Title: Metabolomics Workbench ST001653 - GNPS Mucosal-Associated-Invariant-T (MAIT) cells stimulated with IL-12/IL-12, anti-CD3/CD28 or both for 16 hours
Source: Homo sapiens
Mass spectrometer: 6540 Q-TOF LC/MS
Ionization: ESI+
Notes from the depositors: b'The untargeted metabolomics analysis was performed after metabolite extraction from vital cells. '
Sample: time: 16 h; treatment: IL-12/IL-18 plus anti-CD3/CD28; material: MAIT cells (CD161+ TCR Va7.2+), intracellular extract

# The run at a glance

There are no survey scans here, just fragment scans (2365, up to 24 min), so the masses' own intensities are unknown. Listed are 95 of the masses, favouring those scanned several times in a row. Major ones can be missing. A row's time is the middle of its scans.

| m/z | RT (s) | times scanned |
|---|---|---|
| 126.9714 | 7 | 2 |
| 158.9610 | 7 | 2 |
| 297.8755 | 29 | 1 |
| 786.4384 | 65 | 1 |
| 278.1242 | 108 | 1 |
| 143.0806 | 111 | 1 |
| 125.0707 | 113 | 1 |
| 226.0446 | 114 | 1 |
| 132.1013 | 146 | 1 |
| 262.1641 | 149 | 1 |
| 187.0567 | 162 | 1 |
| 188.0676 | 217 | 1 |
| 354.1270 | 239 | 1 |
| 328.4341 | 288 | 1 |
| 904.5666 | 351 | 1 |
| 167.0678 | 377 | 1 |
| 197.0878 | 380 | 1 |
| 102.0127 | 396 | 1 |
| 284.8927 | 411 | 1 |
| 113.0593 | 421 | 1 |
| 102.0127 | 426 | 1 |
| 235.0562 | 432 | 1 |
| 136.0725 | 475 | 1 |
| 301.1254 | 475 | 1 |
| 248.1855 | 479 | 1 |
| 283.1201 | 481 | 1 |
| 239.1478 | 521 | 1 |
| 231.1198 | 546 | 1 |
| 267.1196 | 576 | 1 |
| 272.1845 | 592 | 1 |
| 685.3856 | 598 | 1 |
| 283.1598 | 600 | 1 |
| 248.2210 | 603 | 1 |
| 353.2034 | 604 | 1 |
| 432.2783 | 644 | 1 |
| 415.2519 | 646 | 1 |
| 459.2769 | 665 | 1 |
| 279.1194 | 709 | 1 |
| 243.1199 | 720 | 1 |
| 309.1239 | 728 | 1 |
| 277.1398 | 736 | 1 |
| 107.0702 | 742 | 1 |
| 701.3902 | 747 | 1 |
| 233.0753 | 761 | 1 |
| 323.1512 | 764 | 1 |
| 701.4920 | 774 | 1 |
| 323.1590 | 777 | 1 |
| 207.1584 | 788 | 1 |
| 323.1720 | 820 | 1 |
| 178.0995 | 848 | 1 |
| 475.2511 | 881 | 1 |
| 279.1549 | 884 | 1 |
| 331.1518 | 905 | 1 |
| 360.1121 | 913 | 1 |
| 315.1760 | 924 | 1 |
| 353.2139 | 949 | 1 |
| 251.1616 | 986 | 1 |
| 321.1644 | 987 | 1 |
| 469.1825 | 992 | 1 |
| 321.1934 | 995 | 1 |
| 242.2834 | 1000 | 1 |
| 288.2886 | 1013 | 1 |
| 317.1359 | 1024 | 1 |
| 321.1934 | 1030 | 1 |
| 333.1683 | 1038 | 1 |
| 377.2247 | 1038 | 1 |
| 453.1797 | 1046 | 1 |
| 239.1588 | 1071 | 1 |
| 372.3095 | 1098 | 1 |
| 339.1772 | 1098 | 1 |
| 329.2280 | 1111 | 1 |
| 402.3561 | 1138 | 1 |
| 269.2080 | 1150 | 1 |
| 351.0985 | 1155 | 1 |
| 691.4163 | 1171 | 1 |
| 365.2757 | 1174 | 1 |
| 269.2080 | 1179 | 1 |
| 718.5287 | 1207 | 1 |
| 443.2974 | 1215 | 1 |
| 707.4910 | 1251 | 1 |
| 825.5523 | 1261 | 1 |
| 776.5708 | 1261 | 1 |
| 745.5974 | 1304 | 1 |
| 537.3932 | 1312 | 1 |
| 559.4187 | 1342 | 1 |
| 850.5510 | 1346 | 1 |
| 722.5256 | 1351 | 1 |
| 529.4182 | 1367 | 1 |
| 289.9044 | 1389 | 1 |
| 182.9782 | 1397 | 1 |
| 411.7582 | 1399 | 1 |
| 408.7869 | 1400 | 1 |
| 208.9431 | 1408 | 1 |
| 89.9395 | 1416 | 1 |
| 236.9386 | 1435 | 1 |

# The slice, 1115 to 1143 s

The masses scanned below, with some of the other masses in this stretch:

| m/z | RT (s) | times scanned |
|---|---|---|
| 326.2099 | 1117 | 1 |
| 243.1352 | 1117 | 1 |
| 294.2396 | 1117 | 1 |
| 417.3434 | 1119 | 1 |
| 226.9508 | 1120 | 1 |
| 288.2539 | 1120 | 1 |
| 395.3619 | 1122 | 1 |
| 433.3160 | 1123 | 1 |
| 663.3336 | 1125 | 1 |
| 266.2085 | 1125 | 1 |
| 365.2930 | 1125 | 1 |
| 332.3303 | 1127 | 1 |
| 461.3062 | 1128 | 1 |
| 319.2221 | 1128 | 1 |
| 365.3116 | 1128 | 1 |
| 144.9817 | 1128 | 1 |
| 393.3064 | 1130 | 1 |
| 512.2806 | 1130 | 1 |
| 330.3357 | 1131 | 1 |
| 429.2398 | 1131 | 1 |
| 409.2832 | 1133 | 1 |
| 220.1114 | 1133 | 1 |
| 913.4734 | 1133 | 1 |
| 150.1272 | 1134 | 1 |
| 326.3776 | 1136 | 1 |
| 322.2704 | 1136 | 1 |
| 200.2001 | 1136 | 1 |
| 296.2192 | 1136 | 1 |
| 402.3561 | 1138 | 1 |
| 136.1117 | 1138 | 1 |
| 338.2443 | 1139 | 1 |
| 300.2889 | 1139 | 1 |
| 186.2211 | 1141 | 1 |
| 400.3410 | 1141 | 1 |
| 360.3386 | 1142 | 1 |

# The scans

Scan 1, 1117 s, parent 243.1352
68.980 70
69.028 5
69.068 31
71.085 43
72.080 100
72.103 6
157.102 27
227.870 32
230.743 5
Not annotated.

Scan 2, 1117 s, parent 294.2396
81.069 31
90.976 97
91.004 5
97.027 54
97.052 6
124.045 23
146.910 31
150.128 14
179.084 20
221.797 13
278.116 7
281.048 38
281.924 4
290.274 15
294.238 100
Not annotated.

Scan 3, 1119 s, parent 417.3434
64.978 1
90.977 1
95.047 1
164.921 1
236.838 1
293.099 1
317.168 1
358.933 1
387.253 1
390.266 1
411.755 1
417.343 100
Tentative composition C24H46N2NaO2+. Another ion of the same compound would help confirm this.

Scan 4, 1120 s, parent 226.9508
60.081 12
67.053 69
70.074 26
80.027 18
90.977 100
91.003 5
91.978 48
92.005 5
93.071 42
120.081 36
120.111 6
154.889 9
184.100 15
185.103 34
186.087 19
Not annotated.

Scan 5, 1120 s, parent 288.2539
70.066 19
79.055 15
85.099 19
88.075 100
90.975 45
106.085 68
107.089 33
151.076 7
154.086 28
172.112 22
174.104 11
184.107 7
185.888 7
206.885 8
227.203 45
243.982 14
Tentative composition C16H34NO3+. A better scan would help confirm this.

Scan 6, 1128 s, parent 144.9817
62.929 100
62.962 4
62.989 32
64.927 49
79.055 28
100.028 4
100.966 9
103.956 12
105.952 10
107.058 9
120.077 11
Reads as inorganic or metal-containing ion.

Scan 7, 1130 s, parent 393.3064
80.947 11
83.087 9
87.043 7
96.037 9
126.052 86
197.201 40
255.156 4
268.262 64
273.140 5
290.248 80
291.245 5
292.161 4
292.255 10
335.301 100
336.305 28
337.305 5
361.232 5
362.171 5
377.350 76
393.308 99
[M+Na]+ of C21H42N2O3; a weak lead is Myristamidopropyl betaine, CCCCCCCCCCCCCC(=O)NCCC[N+](C)(C)CC(=O)[O-] or something close to it. A better scan would help confirm this.
Peak assignments: m/z 87.043 C4H7O2+; m/z 126.052 C4H9NNaO2+; m/z 197.201 C12H25N2+; m/z 268.262 C17H34NO+; m/z 290.248 C19H32NO+; m/z 335.301 C19H40N2NaO+ (C2H2O2 lost); m/z 393.308 C21H42N2NaO3+ precursor

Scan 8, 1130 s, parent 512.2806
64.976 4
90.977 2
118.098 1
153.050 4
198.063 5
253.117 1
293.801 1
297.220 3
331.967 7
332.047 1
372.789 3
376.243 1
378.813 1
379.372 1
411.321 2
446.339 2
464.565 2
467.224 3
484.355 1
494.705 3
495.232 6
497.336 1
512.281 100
Neutral losses: C2H7N to 467.224.

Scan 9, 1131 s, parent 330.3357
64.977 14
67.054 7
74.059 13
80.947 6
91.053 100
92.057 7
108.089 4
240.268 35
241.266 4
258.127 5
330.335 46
Tentative composition C20H44NO2+.

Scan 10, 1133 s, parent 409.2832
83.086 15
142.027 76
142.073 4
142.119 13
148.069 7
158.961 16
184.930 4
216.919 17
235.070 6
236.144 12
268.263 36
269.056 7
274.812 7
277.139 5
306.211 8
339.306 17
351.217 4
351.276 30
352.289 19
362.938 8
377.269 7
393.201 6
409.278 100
Neutral losses: C2H8NO4P to 268.263.

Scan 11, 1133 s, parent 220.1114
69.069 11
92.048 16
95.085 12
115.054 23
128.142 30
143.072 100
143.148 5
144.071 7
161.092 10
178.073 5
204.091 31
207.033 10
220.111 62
[M+H]+ of C16H13N; a weak lead is N-Phenyl-2-naphthylamine, c1ccc(Nc2ccc3ccccc3c2)cc1 or something close to it.
Peak assignments: m/z 115.054 C9H7+; m/z 143.072 C10H9N+•; m/z 220.111 C16H14N+ precursor
Ranked candidates for C16H13N [M+H]+: N-Phenyl-2-naphthylamine, c1ccc(Nc2ccc3ccccc3c2)cc1 0.44; N-Phenyl-1-naphthylamine, c1ccc(Nc2cccc3ccccc23)cc1 0.30; none of these 0.26

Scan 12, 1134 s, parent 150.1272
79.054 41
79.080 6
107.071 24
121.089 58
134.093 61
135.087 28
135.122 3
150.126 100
Tentative composition C10H16N+. A better scan would help confirm this.

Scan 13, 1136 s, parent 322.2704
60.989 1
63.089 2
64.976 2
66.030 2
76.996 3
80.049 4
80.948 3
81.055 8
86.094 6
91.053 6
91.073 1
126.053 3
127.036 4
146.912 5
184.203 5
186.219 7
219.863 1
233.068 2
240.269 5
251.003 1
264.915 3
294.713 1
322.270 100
Tentative composition C18H37NNaO2+. Another ion of the same compound would help confirm this.

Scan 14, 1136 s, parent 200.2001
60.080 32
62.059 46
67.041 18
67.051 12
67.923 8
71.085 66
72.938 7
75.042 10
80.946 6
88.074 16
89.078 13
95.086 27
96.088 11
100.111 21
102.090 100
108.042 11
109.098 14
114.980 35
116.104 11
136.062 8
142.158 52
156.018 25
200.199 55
Not annotated.

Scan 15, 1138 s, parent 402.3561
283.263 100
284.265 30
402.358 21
[M]+ of C23H48NO4; a weak lead is 2-hexadecanoyloxyethyl-bis(2-hydroxyethyl)-methylazanium, CCCCCCCCCCCCCCCC(=O)OCC[N+](C)(CCO)CCO or something close to it. A better scan would help confirm this.
Peak assignments: m/z 283.263 C18H35O2+; m/z 402.358 C23H48NO4+ precursor

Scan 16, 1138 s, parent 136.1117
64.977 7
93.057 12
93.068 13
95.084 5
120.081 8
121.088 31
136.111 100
[M]+ of C9H14N; best candidate, uncertain: Trimethylphenylammonium, C[N+](C)(C)c1ccccc1. A better scan would help confirm this.
Peak assignments: m/z 93.057 C6H7N+•; m/z 120.081 C8H10N+ (CH4 lost); m/z 121.088 C8H11N+•; m/z 136.111 C9H14N+ precursor
Ranked candidates: Trimethylphenylammonium, C[N+](C)(C)c1ccccc1 as [M]+ 0.55; N,N,4-trimethylaniline, Cc1ccc(N(C)C)cc1 as [M+H]+ 0.09; none of these 0.36

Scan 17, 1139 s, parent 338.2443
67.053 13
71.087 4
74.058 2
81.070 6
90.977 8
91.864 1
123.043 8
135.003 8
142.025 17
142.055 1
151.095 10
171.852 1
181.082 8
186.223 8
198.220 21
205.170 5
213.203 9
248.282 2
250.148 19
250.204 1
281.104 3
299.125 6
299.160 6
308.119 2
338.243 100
Tentative composition C18H37KNO2+. Another ion of the same compound would help confirm this.

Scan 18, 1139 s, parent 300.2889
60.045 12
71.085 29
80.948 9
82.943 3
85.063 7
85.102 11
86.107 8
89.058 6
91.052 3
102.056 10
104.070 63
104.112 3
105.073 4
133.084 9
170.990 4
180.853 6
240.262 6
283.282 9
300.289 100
C18H38NO2+; most likely C18H37NO2 as [M+H]+. No structure assigned.
Peak assignments: m/z 60.045 C2H6NO+; m/z 71.085 C5H11+; m/z 102.056 C4H8NO2+; m/z 104.070 C4H10NO2+; m/z 300.289 C18H38NO2+ precursor

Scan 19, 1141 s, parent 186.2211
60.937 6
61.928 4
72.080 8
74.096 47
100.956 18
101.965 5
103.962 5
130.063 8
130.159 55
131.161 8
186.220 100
Neutral losses: C4H8 to 130.159.

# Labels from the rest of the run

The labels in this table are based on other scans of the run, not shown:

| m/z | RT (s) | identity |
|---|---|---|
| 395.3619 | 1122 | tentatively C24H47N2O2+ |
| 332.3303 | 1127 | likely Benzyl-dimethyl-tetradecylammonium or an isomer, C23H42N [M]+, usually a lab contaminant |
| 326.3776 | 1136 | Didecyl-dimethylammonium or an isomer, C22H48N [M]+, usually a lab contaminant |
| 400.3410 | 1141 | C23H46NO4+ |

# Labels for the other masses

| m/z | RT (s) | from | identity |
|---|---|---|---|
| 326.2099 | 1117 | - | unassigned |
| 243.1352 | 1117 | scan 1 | unassigned |
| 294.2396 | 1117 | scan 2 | unassigned |
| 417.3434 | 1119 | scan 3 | tentatively C24H46N2NaO2+ |
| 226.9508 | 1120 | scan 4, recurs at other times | unassigned (perhaps background, or a peak's tail) |
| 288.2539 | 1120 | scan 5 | tentatively C16H34NO3+ |
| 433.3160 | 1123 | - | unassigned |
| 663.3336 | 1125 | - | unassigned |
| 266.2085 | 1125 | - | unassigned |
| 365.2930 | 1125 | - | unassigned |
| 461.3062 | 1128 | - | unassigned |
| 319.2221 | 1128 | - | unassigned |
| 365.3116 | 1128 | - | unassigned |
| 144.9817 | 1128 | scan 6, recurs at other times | probably an inorganic or metal-containing ion (perhaps background, or a peak's tail) |
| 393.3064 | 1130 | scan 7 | tentatively Myristamidopropyl betaine or an isomer, C21H42N2O3 [M+Na]+, usually a lab contaminant |
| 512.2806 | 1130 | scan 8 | unassigned |
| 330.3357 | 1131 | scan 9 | tentatively C20H44NO2+ |
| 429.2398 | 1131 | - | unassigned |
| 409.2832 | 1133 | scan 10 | unassigned |
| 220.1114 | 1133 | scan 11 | tentatively N-Phenyl-2-naphthylamine or an isomer, C16H13N [M+H]+, usually a lab contaminant |
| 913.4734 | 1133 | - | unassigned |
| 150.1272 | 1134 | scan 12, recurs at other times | tentatively C10H16N+ (perhaps background, or a peak's tail) |
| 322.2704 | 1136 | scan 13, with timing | probably [M+Na]+ of the molecule that gives 300.2889 (C18H37NO2) |
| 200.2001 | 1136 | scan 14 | unassigned |
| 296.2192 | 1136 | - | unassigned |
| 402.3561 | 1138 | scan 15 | tentatively 2-hexadecanoyloxyethyl-bis(2-hydroxyethyl)-methylazanium or an isomer, C23H48NO4 [M]+, usually a lab contaminant |
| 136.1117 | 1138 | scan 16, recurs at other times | tentatively Trimethylphenylammonium, C9H14N [M]+ (perhaps background, or a peak's tail) |
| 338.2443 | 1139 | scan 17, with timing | probably [M+K]+ of the molecule that gives 300.2889 (C18H37NO2) |
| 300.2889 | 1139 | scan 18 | probably C18H37NO2 [M+H]+ |
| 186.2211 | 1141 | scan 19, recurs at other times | unassigned (perhaps background, or a peak's tail) |
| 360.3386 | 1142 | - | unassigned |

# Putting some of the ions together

- At 1139 s, 3 masses probably come from one molecule, C18H37NO2: 300.2889 [M+H]+, 322.2704 [M+Na]+ and 338.2443 [M+K]+.